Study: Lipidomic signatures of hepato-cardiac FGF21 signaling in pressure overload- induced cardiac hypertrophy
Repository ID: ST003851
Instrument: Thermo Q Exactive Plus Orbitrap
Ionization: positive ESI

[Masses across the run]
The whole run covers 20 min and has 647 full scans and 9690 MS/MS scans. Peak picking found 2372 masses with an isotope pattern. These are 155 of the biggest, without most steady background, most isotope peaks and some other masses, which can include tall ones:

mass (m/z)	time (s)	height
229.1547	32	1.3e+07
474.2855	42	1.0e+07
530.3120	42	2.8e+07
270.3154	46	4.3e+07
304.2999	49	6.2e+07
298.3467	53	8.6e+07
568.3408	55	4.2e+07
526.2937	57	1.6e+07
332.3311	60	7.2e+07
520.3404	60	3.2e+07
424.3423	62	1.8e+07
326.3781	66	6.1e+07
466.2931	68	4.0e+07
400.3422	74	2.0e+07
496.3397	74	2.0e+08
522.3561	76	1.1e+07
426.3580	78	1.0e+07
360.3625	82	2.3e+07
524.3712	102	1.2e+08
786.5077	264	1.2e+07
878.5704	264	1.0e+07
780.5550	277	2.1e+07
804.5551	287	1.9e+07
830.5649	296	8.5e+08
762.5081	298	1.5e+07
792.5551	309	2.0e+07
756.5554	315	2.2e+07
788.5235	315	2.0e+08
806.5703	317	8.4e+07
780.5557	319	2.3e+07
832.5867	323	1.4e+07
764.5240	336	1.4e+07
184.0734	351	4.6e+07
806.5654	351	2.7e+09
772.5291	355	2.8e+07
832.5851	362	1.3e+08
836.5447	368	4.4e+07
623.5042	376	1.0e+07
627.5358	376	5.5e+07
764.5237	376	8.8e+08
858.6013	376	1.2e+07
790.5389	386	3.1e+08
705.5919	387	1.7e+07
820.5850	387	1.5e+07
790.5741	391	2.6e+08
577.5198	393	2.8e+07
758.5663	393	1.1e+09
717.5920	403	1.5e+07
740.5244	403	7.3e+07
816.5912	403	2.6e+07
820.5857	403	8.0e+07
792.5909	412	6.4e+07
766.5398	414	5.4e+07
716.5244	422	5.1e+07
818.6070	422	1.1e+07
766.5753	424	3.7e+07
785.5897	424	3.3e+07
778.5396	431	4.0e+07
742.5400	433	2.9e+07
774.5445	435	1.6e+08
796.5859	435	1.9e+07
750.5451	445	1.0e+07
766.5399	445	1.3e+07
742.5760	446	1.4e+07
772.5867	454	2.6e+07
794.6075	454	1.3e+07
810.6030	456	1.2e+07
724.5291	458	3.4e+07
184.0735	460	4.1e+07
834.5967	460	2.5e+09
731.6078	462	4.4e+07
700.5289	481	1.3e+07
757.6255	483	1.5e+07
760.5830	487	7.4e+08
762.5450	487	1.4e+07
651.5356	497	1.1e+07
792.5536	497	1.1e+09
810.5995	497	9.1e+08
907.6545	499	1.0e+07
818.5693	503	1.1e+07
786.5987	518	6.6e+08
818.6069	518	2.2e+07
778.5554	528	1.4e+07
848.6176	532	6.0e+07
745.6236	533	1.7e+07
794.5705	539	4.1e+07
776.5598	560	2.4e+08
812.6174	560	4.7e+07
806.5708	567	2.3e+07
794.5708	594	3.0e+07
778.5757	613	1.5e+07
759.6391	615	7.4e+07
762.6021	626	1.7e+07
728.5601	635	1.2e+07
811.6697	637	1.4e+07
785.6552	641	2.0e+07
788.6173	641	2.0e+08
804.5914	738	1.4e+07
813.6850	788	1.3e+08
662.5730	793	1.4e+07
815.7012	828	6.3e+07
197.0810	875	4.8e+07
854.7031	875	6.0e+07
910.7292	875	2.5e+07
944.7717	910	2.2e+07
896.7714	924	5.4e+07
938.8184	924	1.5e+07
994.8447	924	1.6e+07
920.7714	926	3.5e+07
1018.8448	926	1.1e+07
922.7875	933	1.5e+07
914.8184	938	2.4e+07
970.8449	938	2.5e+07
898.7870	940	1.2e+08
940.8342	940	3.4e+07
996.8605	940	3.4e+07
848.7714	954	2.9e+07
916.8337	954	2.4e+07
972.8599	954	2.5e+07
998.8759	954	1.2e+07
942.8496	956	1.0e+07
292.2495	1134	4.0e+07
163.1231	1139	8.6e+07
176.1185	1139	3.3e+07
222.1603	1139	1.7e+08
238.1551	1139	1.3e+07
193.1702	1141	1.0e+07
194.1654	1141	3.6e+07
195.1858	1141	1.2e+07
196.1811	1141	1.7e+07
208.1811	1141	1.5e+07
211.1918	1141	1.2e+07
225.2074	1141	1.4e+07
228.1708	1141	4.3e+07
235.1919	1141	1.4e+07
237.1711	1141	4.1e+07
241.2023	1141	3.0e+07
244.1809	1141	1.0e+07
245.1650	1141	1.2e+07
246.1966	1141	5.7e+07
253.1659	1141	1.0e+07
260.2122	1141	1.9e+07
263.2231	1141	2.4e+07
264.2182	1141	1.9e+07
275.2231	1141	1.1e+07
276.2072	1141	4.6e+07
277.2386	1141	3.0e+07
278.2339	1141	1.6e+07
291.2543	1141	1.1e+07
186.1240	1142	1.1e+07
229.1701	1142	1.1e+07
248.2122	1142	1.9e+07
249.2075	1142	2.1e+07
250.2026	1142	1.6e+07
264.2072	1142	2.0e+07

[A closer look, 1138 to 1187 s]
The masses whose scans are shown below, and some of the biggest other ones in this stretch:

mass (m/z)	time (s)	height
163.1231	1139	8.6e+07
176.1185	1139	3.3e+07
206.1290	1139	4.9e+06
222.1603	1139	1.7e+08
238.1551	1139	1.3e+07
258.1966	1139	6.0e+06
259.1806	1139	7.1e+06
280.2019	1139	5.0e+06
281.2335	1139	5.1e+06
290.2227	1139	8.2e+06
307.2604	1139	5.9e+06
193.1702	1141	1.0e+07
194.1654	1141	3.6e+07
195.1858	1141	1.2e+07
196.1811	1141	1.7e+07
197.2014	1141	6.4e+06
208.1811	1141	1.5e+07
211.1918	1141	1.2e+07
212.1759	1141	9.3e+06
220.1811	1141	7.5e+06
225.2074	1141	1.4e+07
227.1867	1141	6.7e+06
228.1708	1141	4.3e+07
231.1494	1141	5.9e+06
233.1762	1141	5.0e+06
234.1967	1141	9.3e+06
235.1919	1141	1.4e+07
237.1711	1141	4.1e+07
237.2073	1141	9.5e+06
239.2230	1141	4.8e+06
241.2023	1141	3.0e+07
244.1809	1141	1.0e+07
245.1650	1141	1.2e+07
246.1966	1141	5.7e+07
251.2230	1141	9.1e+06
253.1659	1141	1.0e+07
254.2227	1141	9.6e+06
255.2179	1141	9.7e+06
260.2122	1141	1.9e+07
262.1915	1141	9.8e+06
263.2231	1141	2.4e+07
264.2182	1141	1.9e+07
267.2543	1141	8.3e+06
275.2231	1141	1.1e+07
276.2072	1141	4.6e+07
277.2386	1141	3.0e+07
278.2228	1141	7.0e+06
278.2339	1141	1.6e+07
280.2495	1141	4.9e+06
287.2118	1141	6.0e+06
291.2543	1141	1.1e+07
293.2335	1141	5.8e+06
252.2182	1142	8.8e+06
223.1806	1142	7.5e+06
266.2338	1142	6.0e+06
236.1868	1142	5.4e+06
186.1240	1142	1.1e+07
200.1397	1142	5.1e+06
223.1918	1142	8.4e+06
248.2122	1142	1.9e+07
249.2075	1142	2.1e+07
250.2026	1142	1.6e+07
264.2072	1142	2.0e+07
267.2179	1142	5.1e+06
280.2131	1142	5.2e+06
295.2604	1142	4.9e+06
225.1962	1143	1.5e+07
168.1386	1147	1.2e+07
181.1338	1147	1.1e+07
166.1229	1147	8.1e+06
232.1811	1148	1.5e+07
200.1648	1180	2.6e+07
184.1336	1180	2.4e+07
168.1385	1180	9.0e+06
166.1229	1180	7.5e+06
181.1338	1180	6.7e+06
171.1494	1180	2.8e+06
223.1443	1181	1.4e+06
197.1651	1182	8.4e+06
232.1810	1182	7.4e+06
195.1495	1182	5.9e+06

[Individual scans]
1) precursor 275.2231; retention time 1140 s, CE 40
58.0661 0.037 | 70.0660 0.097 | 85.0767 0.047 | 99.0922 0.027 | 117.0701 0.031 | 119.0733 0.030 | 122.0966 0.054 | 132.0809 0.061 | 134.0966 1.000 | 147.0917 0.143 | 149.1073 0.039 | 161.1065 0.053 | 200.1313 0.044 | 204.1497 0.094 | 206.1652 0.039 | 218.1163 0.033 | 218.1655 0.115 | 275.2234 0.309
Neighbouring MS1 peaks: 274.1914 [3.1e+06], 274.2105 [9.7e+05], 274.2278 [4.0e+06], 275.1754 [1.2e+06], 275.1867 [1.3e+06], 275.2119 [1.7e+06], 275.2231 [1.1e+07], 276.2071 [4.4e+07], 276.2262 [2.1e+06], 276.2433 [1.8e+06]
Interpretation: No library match. No confident formula. By mass alone: 132.0809 C9H10N+, 70.0660 C4H8N+.

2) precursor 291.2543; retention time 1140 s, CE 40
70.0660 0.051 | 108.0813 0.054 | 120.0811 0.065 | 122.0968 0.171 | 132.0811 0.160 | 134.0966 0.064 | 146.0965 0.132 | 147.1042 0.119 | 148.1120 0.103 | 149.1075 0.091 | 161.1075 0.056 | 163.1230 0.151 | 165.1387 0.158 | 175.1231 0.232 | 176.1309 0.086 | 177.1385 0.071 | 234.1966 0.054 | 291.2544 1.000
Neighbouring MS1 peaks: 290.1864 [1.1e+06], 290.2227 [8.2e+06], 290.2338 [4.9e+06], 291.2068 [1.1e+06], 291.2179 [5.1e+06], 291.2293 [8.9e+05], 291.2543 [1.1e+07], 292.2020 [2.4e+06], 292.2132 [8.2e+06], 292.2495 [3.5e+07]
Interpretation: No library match. No confident formula. By mass alone: 161.1075 C10H13N2+, 149.1075 C9H13N2+, 146.0965 C10H12N+, 132.0811 C9H10N+, 108.0813 C7H10N+, 70.0660 C4H8N+.

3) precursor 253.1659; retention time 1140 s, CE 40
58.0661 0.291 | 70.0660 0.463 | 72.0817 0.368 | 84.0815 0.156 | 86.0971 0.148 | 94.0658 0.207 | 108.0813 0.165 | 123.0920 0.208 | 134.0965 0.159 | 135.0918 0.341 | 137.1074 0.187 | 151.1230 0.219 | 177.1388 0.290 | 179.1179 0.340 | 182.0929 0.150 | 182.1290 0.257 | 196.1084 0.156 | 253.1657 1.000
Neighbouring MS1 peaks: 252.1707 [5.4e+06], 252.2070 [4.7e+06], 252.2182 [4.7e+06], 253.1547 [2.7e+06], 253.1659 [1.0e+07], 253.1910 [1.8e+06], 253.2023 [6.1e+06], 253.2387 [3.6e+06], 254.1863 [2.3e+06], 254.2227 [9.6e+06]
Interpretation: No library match. Candidate ion formulas, none certain: C12H21N4O2+, score 0.49. By mass alone: 137.1074 C8H13N2+, 123.0920 C7H11N2+, 108.0813 C7H10N+, 94.0658 C6H8N+, 86.0971 C5H12N+, 84.0815 C5H10N+, 72.0817 C4H10N+, 70.0660 C4H8N+, 58.0661 C3H8N+. The spectrum may be mixed.

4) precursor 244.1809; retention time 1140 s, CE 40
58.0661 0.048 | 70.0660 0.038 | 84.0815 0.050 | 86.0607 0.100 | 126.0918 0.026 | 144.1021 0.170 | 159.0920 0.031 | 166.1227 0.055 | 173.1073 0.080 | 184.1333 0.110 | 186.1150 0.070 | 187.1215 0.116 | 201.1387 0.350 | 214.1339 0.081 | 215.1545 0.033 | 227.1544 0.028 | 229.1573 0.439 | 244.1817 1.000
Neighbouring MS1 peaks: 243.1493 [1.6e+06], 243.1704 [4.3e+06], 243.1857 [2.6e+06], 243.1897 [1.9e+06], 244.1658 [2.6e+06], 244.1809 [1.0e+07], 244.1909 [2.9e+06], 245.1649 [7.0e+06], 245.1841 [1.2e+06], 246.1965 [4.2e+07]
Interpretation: The ion is C15H22N3+. This ion alone may not settle the call.

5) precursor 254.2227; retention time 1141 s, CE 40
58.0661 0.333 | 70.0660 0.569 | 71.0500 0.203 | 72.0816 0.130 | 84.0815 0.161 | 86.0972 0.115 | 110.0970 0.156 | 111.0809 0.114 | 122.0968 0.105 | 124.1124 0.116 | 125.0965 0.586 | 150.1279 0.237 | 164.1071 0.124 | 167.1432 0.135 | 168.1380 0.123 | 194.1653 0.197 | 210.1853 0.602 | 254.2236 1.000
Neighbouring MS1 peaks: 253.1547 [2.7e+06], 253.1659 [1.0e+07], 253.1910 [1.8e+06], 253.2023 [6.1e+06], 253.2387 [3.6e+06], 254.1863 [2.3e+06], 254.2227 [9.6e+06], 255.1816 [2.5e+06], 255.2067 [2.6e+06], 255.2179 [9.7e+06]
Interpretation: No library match. No confident formula. By mass alone: 150.1279 C10H16N+, 124.1124 C8H14N+, 111.0809 C7H11O+, 110.0970 C7H12N+, 86.0972 C5H12N+, 84.0815 C5H10N+, 72.0816 C4H10N+, 71.0500 C4H7O+, 70.0660 C4H8N+, 58.0661 C3H8N+.

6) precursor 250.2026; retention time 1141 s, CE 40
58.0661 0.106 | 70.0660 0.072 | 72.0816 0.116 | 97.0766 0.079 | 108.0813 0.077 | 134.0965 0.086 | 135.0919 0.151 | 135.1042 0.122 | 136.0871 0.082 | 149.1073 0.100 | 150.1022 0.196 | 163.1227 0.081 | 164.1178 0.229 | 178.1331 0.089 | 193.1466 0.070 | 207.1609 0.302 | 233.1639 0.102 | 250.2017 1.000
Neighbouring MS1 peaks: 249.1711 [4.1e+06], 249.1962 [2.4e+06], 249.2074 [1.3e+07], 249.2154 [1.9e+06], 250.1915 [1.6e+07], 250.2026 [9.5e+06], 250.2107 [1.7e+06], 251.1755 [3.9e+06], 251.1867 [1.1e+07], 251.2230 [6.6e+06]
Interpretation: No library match. No confident formula. By mass alone: 136.0871 C7H10N3+, 97.0766 C5H9N2+, 72.0816 C4H10N+, 58.0661 C3H8N+. The spectrum may be mixed.

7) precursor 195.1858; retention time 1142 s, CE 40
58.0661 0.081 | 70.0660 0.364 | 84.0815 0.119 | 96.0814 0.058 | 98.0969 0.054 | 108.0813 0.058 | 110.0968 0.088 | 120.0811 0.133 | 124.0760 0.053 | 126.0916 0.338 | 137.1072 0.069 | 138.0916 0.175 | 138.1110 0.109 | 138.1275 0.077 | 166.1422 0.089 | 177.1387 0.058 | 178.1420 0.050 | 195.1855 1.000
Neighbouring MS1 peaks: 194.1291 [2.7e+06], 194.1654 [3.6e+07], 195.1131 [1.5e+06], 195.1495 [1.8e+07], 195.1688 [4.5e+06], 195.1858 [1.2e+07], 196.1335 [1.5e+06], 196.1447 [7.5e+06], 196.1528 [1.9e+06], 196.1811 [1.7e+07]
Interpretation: Ion formula probably C12H23N2+. This spectrum alone may not be enough to confirm it. (p = 0.82) The spectrum may be mixed.
Fragment ions: 195.1855 C12H23N2+ precursor; 138.1275 C9H16N+; 137.1072 C8H13N2+; 110.0968 C7H12N+; 108.0813 C7H10N+; 98.0969 C6H12N+; 96.0814 C6H10N+; 84.0815 C5H10N+; 70.0660 C4H8N+; 58.0661 C3H8N+

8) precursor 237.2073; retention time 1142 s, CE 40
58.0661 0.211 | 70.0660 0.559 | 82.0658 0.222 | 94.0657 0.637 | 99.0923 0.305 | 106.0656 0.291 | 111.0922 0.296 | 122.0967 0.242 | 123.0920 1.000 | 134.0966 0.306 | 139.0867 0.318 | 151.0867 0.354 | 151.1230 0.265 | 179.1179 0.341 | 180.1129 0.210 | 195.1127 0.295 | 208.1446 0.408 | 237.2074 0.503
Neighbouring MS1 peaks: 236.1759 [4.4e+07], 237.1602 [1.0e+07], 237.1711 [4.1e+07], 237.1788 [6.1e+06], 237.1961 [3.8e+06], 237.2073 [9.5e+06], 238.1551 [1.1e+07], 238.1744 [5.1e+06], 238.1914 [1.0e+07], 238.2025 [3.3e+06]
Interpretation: Ion formula probably C13H25N4+. This ion alone may not settle the call. (p = 0.89) The spectrum may be mixed.
Fragment ions: 237.2074 C13H25N4+ precursor; 151.1230 C9H15N2+; 123.0920 C7H11N2+; 111.0922 C6H11N2+; 106.0656 C7H8N+; 99.0923 C5H11N2+; 94.0657 C6H8N+; 82.0658 C5H8N+; 70.0660 C4H8N+; 58.0661 C3H8N+

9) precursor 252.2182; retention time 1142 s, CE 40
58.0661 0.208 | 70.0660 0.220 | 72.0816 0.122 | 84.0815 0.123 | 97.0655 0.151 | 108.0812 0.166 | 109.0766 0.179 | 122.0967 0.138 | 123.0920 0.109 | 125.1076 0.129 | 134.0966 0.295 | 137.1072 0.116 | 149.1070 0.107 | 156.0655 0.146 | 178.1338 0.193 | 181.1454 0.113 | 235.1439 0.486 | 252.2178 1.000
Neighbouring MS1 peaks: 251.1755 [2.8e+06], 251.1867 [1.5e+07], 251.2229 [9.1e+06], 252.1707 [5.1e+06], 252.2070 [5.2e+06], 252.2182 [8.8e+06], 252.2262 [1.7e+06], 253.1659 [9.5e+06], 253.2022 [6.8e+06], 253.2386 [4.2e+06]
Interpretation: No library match. No confident formula. By mass alone: 125.1076 C7H13N2+, 123.0920 C7H11N2+, 109.0766 C6H9N2+. The spectrum may be mixed.

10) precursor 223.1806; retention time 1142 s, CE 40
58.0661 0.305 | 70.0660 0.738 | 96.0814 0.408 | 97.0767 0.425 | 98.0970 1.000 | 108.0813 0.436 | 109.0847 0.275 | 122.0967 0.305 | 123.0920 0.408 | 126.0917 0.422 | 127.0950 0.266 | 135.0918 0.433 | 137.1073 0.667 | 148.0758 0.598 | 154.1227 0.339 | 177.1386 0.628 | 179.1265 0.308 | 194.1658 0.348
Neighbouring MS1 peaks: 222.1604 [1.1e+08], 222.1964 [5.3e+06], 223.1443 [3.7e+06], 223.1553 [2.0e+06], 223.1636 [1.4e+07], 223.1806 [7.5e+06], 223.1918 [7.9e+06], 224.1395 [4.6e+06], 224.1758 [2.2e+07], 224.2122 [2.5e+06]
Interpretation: Ion formula probably C13H23N2O+. This ion alone may not settle the call. (p = 0.90) The spectrum may be mixed.
Fragment ions: 177.1386 C11H17N2+; 154.1227 C9H16NO+; 137.1073 C8H13N2+; 126.0917 C7H12NO+; 123.0920 C7H11N2+; 108.0813 C7H10N+; 98.0970 C6H12N+; 97.0767 C5H9N2+; 96.0814 C6H10N+; 70.0660 C4H8N+; 58.0661 C3H8N+

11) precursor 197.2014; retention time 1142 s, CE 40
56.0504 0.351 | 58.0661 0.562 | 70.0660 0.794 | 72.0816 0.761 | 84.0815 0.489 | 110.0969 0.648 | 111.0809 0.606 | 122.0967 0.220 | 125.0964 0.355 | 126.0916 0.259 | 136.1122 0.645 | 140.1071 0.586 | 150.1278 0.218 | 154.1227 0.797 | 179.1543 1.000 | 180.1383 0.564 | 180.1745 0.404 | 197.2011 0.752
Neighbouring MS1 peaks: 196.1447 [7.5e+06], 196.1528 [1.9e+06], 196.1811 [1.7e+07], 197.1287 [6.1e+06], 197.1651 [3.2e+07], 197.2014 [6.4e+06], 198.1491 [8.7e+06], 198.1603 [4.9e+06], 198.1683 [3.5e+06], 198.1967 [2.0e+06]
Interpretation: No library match. No confident formula. Mass differences fit NH3 to 180.1745. By mass alone: 110.0969 C7H12N+, 84.0815 C5H10N+, 72.0816 C4H10N+, 70.0660 C4H8N+, 58.0661 C3H8N+, 56.0504 C3H6N+. The spectrum may be mixed.

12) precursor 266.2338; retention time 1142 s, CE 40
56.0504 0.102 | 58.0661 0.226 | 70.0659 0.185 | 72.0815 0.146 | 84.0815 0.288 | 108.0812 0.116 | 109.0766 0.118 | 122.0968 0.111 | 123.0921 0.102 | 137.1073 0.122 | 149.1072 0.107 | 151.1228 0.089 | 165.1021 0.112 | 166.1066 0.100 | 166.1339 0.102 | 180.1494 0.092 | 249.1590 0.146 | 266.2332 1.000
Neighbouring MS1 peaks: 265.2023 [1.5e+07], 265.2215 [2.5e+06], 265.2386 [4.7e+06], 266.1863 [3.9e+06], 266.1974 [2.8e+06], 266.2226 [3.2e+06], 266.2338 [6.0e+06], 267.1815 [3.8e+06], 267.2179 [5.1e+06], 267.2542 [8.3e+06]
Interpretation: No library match. Candidate ion formulas, none certain: C14H28N5+, score 0.11. By mass alone: 123.0921 C7H11N2+, 109.0766 C6H9N2+, 58.0661 C3H8N+, 56.0504 C3H6N+. The spectrum may be mixed.

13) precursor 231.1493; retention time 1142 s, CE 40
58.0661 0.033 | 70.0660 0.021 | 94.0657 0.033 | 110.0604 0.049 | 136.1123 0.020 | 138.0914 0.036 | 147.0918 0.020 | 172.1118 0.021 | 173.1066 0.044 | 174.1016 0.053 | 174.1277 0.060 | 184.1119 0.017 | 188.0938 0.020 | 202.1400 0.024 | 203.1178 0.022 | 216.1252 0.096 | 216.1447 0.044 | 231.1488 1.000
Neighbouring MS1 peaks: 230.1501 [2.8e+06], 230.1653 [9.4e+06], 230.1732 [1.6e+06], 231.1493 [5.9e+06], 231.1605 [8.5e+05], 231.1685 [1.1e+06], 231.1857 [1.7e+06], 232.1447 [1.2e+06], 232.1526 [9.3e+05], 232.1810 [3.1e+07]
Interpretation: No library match. No confident formula. Mass differences fit C2H4 to 203.1178. By mass alone: 147.0918 C9H11N2+, 136.1123 C9H14N+, 110.0604 C6H8NO+, 94.0657 C6H8N+, 70.0660 C4H8N+, 58.0661 C3H8N+.

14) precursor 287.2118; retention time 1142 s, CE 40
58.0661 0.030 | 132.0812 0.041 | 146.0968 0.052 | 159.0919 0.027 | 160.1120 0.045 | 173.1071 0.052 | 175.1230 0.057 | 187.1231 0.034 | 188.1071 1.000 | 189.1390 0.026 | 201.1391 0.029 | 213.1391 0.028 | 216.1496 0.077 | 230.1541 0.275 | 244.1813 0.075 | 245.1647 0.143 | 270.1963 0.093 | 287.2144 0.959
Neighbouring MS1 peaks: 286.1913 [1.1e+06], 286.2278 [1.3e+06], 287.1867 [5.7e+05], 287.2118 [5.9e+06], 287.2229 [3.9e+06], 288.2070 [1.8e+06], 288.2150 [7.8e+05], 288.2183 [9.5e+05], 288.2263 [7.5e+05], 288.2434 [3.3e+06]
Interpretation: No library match. No confident formula. Mass differences fit C3H6 to 245.1647. By mass alone: 146.0968 C10H12N+.

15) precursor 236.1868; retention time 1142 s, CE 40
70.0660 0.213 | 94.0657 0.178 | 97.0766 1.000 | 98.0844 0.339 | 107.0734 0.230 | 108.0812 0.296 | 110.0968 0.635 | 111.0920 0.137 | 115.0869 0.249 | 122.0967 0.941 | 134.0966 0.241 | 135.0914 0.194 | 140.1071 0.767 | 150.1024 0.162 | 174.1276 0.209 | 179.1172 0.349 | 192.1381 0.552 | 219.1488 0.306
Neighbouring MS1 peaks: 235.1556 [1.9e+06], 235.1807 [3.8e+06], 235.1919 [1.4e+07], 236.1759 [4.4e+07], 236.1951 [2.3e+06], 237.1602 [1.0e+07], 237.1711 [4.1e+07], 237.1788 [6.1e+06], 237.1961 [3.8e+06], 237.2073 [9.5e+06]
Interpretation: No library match. Candidate ion formulas, none certain: C12H22N5+, score 0.15. By mass alone: 111.0920 C6H11N2+, 97.0766 C5H9N2+. The spectrum may be mixed.

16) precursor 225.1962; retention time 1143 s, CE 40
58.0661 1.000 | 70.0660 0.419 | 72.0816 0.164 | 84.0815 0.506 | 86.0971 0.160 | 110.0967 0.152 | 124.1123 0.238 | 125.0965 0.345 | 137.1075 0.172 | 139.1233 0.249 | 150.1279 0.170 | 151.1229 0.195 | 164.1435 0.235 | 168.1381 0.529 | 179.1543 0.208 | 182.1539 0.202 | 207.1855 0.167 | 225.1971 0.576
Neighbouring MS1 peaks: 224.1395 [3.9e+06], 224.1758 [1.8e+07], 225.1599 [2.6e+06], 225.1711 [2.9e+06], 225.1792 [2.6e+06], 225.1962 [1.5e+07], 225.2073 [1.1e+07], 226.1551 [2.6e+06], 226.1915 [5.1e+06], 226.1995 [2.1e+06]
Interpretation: Ion formula probably C13H25N2O+. This spectrum alone may not be enough to confirm it. (p = 0.82) The spectrum may be mixed.
Fragment ions: 225.1971 C13H25N2O+ precursor; 179.1543 C11H19N2+; 164.1435 C11H18N+; 151.1229 C9H15N2+; 150.1279 C10H16N+; 139.1233 C8H15N2+; 137.1075 C8H13N2+; 125.0965 C8H13O+; 124.1123 C8H14N+; 110.0967 C7H12N+; 86.0971 C5H12N+; 84.0815 C5H10N+; 72.0816 C4H10N+; 70.0660 C4H8N+; 58.0661 C3H8N+

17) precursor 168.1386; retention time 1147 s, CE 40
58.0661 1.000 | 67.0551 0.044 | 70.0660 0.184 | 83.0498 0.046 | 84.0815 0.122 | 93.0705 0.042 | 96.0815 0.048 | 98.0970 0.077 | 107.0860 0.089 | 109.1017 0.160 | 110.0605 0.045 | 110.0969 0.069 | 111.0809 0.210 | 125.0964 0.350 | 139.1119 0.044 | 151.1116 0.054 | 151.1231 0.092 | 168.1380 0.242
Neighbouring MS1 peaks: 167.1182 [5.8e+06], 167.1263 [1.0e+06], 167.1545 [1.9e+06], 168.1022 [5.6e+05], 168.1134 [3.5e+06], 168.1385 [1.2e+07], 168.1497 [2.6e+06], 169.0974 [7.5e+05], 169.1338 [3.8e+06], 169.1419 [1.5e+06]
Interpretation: The ion is C10H18NO+. (p = 0.99).
Fragment ions: 168.1380 C10H18NO+ precursor; 151.1116 C10H15O+; 139.1119 C9H15O+; 125.0964 C8H13O+; 111.0809 C7H11O+; 110.0969 C7H12N+; 110.0605 C6H8NO+; 109.1017 C8H13+; 107.0860 C8H11+; 98.0970 C6H12N+; 96.0815 C6H10N+; 93.0705 C7H9+; 84.0815 C5H10N+; 83.0498 C5H7O+; 70.0660 C4H8N+; 67.0551 C5H7+; 58.0661 C3H8N+

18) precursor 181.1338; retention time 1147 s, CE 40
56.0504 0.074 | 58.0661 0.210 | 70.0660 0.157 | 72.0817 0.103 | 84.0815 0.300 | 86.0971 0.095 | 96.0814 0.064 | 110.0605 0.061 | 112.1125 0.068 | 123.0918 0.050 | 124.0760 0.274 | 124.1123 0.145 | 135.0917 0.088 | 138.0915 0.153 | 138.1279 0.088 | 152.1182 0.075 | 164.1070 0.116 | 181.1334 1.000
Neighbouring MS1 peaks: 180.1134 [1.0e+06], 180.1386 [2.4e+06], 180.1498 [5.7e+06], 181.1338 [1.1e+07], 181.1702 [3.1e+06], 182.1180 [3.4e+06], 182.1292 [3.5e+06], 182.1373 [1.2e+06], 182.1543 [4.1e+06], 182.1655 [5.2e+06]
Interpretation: The ion is C10H17N2O+. (p = 0.99).
Fragment ions: 181.1334 C10H17N2O+ precursor; 164.1070 C10H14NO+; 138.1279 C9H16N+; 138.0915 C8H12NO+; 124.1123 C8H14N+; 124.0760 C7H10NO+; 123.0918 C7H11N2+; 112.1125 C7H14N+; 110.0605 C6H8NO+; 96.0814 C6H10N+; 86.0971 C5H12N+; 84.0815 C5H10N+; 72.0817 C4H10N+; 70.0660 C4H8N+; 58.0661 C3H8N+; 56.0504 C3H6N+

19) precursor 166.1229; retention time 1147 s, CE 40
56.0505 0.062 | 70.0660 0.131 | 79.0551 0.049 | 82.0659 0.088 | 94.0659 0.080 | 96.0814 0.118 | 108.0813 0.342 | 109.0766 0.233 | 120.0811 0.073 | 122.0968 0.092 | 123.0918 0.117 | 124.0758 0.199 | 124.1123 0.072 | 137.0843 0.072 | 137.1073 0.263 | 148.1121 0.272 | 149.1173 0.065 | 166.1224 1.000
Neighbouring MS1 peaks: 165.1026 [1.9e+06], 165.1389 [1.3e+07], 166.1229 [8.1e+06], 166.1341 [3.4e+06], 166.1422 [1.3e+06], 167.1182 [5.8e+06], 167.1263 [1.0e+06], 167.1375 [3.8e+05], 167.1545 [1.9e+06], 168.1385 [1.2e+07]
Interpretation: The ion is C10H16NO+. (p = 1.00).
Fragment ions: 166.1224 C10H16NO+ precursor; 148.1121 C10H14N+; 137.0843 C8H11NO+•; 124.1123 C8H14N+; 124.0758 C7H10NO+; 108.0813 C7H10N+; 96.0814 C6H10N+; 94.0659 C6H8N+; 82.0659 C5H8N+; 79.0551 C6H7+; 70.0660 C4H8N+; 56.0505 C3H6N+

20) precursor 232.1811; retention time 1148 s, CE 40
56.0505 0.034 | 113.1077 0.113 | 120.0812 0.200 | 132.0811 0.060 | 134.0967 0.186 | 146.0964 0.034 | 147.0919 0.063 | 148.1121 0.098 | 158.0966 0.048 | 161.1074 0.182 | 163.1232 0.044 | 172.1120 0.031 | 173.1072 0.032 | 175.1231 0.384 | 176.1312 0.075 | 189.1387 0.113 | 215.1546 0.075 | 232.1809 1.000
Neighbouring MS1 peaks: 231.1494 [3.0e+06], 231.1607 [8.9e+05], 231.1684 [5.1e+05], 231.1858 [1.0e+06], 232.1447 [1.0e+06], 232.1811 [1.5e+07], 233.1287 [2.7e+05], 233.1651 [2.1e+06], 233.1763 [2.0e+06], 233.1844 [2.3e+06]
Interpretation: The ion is C14H22N3+. This ion alone may not settle the call. (p = 0.97).
Fragment ions: 232.1809 C14H22N3+ precursor; 215.1546 C14H19N2+; 189.1387 C12H17N2+; 176.1312 C11H16N2+•; 175.1231 C11H15N2+; 163.1232 C10H15N2+; 161.1074 C10H13N2+; 158.0966 C11H12N+; 148.1121 C10H14N+; 147.0919 C9H11N2+; 146.0964 C10H12N+; 132.0811 C9H10N+; 113.1077 C6H13N2+; 56.0505 C3H6N+

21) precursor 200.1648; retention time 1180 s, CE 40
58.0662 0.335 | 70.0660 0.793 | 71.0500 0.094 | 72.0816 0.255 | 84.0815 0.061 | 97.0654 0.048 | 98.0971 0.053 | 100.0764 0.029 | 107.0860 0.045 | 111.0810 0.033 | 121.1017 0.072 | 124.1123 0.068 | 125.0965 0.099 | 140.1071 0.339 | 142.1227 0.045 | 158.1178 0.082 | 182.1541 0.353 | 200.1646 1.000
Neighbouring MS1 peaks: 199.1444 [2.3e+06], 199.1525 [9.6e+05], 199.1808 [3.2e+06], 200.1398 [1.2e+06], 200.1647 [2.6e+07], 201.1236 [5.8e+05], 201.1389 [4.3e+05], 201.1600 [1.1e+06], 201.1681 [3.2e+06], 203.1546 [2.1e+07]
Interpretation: The ion is C11H22NO2+. (p = 0.93).
Fragment ions: 200.1646 C11H22NO2+ precursor; 182.1541 C11H20NO+; 158.1178 C8H16NO2+; 142.1227 C8H16NO+; 140.1071 C8H14NO+; 125.0965 C8H13O+; 124.1123 C8H14N+; 121.1017 C9H13+; 111.0810 C7H11O+; 107.0860 C8H11+; 98.0971 C6H12N+; 97.0654 C6H9O+; 84.0815 C5H10N+; 72.0816 C4H10N+; 71.0500 C4H7O+; 70.0660 C4H8N+; 58.0662 C3H8N+

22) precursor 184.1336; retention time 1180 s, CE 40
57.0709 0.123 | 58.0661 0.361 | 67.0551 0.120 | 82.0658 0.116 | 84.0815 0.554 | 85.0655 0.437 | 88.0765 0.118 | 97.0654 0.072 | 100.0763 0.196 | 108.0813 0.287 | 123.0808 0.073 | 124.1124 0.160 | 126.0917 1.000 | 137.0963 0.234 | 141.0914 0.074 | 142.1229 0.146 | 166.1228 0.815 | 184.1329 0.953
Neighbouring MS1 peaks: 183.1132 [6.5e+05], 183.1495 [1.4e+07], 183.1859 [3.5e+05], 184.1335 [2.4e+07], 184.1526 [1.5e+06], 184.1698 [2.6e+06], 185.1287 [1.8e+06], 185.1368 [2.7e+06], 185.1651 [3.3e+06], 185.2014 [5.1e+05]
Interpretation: The ion is C10H18NO2+. (p = 0.99).
Fragment ions: 184.1329 C10H18NO2+ precursor; 166.1228 C10H16NO+; 142.1229 C8H16NO+; 141.0914 C8H13O2+; 137.0963 C9H13O+; 126.0917 C7H12NO+; 124.1124 C8H14N+; 123.0808 C8H11O+; 108.0813 C7H10N+; 100.0763 C5H10NO+; 97.0654 C6H9O+; 88.0765 C4H10NO+; 85.0655 C5H9O+; 84.0815 C5H10N+; 82.0658 C5H8N+; 67.0551 C5H7+; 58.0661 C3H8N+; 57.0709 C4H9+

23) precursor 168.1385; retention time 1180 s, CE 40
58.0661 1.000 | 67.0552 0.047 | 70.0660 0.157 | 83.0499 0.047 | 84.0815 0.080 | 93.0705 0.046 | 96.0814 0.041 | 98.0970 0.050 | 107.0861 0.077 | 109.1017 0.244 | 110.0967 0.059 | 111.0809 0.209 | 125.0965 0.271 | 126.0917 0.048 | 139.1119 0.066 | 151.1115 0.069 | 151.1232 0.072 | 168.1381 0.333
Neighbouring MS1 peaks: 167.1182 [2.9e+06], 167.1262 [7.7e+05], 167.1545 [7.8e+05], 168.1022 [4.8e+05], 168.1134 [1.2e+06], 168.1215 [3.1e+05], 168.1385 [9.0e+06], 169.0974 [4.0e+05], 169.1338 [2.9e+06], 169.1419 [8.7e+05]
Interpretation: The ion is C10H18NO+. (p = 0.99).
Fragment ions: 168.1381 C10H18NO+ precursor; 139.1119 C9H15O+; 126.0917 C7H12NO+; 125.0965 C8H13O+; 111.0809 C7H11O+; 110.0967 C7H12N+; 109.1017 C8H13+; 107.0861 C8H11+; 98.0970 C6H12N+; 96.0814 C6H10N+; 93.0705 C7H9+; 84.0815 C5H10N+; 83.0499 C5H7O+; 70.0660 C4H8N+; 67.0552 C5H7+; 58.0661 C3H8N+

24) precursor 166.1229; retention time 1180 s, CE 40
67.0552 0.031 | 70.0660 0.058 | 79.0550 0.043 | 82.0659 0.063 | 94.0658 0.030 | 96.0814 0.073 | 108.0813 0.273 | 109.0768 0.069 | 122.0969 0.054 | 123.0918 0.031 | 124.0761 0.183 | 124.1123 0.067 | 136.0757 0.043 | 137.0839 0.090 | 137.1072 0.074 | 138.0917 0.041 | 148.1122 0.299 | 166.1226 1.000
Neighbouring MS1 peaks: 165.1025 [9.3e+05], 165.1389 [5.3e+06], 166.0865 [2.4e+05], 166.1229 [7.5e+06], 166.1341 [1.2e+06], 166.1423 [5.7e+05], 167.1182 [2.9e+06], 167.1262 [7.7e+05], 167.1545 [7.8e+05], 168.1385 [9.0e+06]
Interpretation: The ion is C10H16NO+. (p = 1.00).
Fragment ions: 166.1226 C10H16NO+ precursor; 148.1122 C10H14N+; 138.0917 C8H12NO+; 137.0839 C8H11NO+•; 136.0757 C8H10NO+; 124.1123 C8H14N+; 124.0761 C7H10NO+; 108.0813 C7H10N+; 96.0814 C6H10N+; 94.0658 C6H8N+; 82.0659 C5H8N+; 79.0550 C6H7+; 70.0660 C4H8N+; 67.0552 C5H7+

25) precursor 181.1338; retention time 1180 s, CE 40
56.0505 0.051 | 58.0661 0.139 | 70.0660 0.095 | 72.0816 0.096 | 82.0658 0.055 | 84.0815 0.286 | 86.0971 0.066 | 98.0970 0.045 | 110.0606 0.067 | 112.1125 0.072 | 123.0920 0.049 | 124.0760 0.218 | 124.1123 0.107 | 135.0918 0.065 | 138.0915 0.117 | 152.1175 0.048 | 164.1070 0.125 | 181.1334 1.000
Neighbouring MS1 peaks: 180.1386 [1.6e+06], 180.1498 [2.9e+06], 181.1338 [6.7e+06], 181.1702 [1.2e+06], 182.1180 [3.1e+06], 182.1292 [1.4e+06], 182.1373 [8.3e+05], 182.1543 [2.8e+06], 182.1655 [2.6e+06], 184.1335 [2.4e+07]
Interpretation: The ion is C10H17N2O+. (p = 0.99).
Fragment ions: 181.1334 C10H17N2O+ precursor; 164.1070 C10H14NO+; 138.0915 C8H12NO+; 124.1123 C8H14N+; 124.0760 C7H10NO+; 123.0920 C7H11N2+; 112.1125 C7H14N+; 110.0606 C6H8NO+; 98.0970 C6H12N+; 86.0971 C5H12N+; 84.0815 C5H10N+; 82.0658 C5H8N+; 72.0816 C4H10N+; 70.0660 C4H8N+; 58.0661 C3H8N+; 56.0505 C3H6N+

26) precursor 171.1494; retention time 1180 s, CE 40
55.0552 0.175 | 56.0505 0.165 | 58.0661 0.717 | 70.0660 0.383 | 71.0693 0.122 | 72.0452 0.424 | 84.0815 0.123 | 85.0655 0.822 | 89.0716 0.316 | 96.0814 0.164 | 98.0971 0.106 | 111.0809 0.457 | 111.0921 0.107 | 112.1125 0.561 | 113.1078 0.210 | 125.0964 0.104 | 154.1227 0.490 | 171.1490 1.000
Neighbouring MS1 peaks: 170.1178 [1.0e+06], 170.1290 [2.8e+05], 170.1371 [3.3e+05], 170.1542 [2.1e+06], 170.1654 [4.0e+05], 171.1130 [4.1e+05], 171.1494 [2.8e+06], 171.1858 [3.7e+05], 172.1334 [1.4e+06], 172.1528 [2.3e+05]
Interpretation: Likely formula C9H18N2O ([M+H]+, ion C9H19N2O+). (p = 0.77).
Fragment ions: 171.1490 C9H19N2O+ precursor; 154.1227 C9H16NO+; 125.0964 C8H13O+; 113.1078 C6H13N2+; 112.1125 C7H14N+; 111.0921 C6H11N2+; 111.0809 C7H11O+; 98.0971 C6H12N+; 96.0814 C6H10N+; 89.0716 C3H9N2O+; 85.0655 C5H9O+; 84.0815 C5H10N+; 72.0452 C3H6NO+; 70.0660 C4H8N+; 58.0661 C3H8N+; 56.0505 C3H6N+; 55.0552 C4H7+

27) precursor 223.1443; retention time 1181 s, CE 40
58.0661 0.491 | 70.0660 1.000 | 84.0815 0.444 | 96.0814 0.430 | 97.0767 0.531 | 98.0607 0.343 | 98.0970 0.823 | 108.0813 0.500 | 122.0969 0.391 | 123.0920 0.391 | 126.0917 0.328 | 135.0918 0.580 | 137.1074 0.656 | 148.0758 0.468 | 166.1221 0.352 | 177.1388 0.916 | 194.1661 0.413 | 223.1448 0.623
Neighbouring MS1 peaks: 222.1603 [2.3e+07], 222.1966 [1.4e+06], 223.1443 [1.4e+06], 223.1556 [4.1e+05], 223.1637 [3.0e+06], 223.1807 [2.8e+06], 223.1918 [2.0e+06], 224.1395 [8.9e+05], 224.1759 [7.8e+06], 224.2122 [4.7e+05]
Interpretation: The ion is C12H19N2O2+. This ion alone may not settle the call. (p = 0.97).
Fragment ions: 223.1448 C12H19N2O2+ precursor; 177.1388 C11H17N2+; 148.0758 C9H10NO+; 137.1074 C8H13N2+; 126.0917 C7H12NO+; 123.0920 C7H11N2+; 108.0813 C7H10N+; 98.0970 C6H12N+; 98.0607 C5H8NO+; 97.0767 C5H9N2+; 96.0814 C6H10N+; 84.0815 C5H10N+; 70.0660 C4H8N+; 58.0661 C3H8N+

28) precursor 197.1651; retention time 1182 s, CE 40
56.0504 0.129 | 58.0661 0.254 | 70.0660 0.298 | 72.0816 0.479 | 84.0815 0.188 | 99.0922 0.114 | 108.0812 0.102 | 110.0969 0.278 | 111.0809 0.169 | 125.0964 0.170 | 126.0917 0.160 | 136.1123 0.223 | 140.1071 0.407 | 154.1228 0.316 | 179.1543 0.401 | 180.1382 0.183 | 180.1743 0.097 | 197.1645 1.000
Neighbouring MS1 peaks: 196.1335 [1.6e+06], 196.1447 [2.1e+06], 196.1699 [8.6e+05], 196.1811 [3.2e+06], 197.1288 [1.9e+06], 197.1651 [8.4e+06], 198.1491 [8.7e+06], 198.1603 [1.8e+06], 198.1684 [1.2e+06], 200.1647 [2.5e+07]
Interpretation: The ion is C11H21N2O+. (p = 0.98).
Fragment ions: 197.1645 C11H21N2O+ precursor; 179.1543 C11H19N2+; 154.1228 C9H16NO+; 140.1071 C8H14NO+; 136.1123 C9H14N+; 126.0917 C7H12NO+; 125.0964 C8H13O+; 111.0809 C7H11O+; 110.0969 C7H12N+; 108.0812 C7H10N+; 99.0922 C5H11N2+; 84.0815 C5H10N+; 72.0816 C4H10N+; 70.0660 C4H8N+; 58.0661 C3H8N+; 56.0504 C3H6N+

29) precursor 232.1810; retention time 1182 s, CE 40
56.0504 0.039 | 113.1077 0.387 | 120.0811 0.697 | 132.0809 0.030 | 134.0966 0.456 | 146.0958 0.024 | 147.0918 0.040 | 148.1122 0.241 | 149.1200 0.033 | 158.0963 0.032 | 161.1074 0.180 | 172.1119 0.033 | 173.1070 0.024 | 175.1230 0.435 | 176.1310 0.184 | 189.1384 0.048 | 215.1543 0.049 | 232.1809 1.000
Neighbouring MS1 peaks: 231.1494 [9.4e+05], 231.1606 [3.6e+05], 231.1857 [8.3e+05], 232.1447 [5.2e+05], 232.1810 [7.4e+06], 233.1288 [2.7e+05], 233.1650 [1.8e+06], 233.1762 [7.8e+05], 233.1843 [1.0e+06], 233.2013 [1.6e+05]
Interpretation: The ion is C14H22N3+. This ion alone may not settle the call. (p = 0.97).
Fragment ions: 232.1809 C14H22N3+ precursor; 176.1310 C11H16N2+•; 175.1230 C11H15N2+; 161.1074 C10H13N2+; 158.0963 C11H12N+; 148.1122 C10H14N+; 147.0918 C9H11N2+; 132.0809 C9H10N+; 113.1077 C6H13N2+; 56.0504 C3H6N+

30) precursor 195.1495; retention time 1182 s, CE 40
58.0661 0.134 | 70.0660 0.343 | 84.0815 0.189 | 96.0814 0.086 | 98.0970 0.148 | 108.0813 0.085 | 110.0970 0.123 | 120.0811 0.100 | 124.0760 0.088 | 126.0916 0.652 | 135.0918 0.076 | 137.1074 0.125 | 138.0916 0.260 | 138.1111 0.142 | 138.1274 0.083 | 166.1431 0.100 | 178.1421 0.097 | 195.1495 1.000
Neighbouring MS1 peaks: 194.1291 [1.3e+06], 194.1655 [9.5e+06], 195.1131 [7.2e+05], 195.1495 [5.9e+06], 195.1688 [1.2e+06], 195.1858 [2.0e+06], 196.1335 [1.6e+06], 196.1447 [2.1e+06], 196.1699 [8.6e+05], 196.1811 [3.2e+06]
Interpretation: The ion is C11H19N2O+. (p = 0.99).
Fragment ions: 195.1495 C11H19N2O+ precursor; 138.0916 C8H12NO+; 137.1074 C8H13N2+; 126.0916 C7H12NO+; 124.0760 C7H10NO+; 110.0970 C7H12N+; 108.0813 C7H10N+; 98.0970 C6H12N+; 96.0814 C6H10N+; 84.0815 C5H10N+; 70.0660 C4H8N+; 58.0661 C3H8N+

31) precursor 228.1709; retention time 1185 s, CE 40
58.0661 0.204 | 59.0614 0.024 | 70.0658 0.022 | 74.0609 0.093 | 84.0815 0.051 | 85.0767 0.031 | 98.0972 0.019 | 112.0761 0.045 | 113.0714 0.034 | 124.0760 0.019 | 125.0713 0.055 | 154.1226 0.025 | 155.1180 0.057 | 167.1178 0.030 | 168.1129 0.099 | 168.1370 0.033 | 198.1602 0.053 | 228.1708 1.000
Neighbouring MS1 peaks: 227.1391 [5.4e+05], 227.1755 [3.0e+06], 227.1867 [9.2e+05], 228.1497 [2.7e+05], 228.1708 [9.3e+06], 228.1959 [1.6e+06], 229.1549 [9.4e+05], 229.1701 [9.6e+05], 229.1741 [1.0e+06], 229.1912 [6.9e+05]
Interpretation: The ion is C11H22N3O2+. This ion alone may not settle the call. (p = 0.94).
Fragment ions: 228.1708 C11H22N3O2+ precursor; 167.1178 C9H15N2O+; 155.1180 C8H15N2O+; 154.1226 C9H16NO+; 125.0713 C6H9N2O+; 124.0760 C7H10NO+; 113.0714 C5H9N2O+; 112.0761 C6H10NO+; 98.0972 C6H12N+; 85.0767 C4H9N2+; 84.0815 C5H10N+; 74.0609 C3H8NO+; 70.0658 C4H8N+; 59.0614 C2H7N2+; 58.0661 C3H8N+

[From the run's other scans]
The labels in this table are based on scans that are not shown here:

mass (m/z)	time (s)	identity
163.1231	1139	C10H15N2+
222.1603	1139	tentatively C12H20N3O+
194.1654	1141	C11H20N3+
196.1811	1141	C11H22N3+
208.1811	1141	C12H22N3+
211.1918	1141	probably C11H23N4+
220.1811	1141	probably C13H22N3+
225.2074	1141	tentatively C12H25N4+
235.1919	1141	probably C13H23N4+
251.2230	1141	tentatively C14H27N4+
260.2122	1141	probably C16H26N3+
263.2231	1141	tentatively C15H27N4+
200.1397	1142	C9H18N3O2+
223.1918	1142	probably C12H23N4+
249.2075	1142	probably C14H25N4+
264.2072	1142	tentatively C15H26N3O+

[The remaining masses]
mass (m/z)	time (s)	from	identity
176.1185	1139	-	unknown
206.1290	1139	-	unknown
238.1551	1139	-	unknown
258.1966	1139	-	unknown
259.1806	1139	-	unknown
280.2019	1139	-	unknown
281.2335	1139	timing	probably [M+NH4]+ of the molecule that gives 264.2072 (tentatively C15H25N3O)
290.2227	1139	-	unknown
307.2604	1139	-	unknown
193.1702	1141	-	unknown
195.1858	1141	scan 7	tentatively C12H23N2+ (the spectrum may be mixed)
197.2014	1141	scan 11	unknown
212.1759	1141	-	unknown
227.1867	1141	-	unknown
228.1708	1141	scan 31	probably C11H22N3O2+
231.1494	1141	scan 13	unknown
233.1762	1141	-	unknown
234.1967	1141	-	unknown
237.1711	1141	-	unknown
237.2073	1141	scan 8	tentatively C13H25N4+ (the spectrum may be mixed)
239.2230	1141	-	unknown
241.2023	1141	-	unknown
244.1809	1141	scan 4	probably C15H22N3+
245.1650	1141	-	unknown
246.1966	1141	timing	probably [M+H-H2O]+ of the molecule that gives 264.2072 (tentatively C15H25N3O)
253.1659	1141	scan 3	unknown
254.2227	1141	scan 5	unknown
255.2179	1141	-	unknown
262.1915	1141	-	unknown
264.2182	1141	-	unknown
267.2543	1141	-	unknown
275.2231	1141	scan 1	unknown
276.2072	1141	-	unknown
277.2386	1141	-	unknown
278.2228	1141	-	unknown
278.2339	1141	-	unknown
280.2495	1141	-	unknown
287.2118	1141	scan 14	unknown
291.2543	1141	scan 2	unknown
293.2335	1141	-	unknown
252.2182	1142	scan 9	unknown
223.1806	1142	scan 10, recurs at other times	tentatively C13H23N2O+ (the spectrum may be mixed) (perhaps background, or a peak's tail)
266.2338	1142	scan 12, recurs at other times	unknown (perhaps background, or a peak's tail)
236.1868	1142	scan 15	unknown
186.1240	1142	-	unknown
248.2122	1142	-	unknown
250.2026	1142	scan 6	unknown
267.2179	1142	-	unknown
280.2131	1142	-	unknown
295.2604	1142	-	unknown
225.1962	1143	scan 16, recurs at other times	tentatively C13H25N2O+ (the spectrum may be mixed) (perhaps background, or a peak's tail)
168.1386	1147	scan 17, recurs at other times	C10H18NO+ (perhaps background, or a peak's tail)
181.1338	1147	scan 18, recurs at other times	C10H17N2O+ (perhaps background, or a peak's tail)
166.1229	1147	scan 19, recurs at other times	C10H16NO+ (perhaps background, or a peak's tail)
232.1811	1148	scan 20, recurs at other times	probably C14H22N3+ (perhaps background, or a peak's tail)
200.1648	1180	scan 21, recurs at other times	C11H22NO2+ (perhaps background, or a peak's tail)
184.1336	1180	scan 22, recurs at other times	C10H18NO2+ (perhaps background, or a peak's tail)
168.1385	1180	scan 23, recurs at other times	C10H18NO+ (perhaps background, or a peak's tail)
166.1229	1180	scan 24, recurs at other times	C10H16NO+ (perhaps background, or a peak's tail)
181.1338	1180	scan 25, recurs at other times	C10H17N2O+ (perhaps background, or a peak's tail)
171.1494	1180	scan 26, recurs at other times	probably C9H18N2O [M+H]+ (perhaps background, or a peak's tail)
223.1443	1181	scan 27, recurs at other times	probably C12H19N2O2+ (perhaps background, or a peak's tail)
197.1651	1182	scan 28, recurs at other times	C11H21N2O+ (perhaps background, or a peak's tail)
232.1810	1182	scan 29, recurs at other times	probably C14H22N3+ (perhaps background, or a peak's tail)
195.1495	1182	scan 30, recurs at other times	C11H19N2O+ (perhaps background, or a peak's tail)

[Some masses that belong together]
- At 1142 s, 3 masses probably come from one molecule, C15H25N3O: 264.2072 [M+H]+, 281.2335 [M+NH4]+ and 246.1966 [M+H-H2O]+.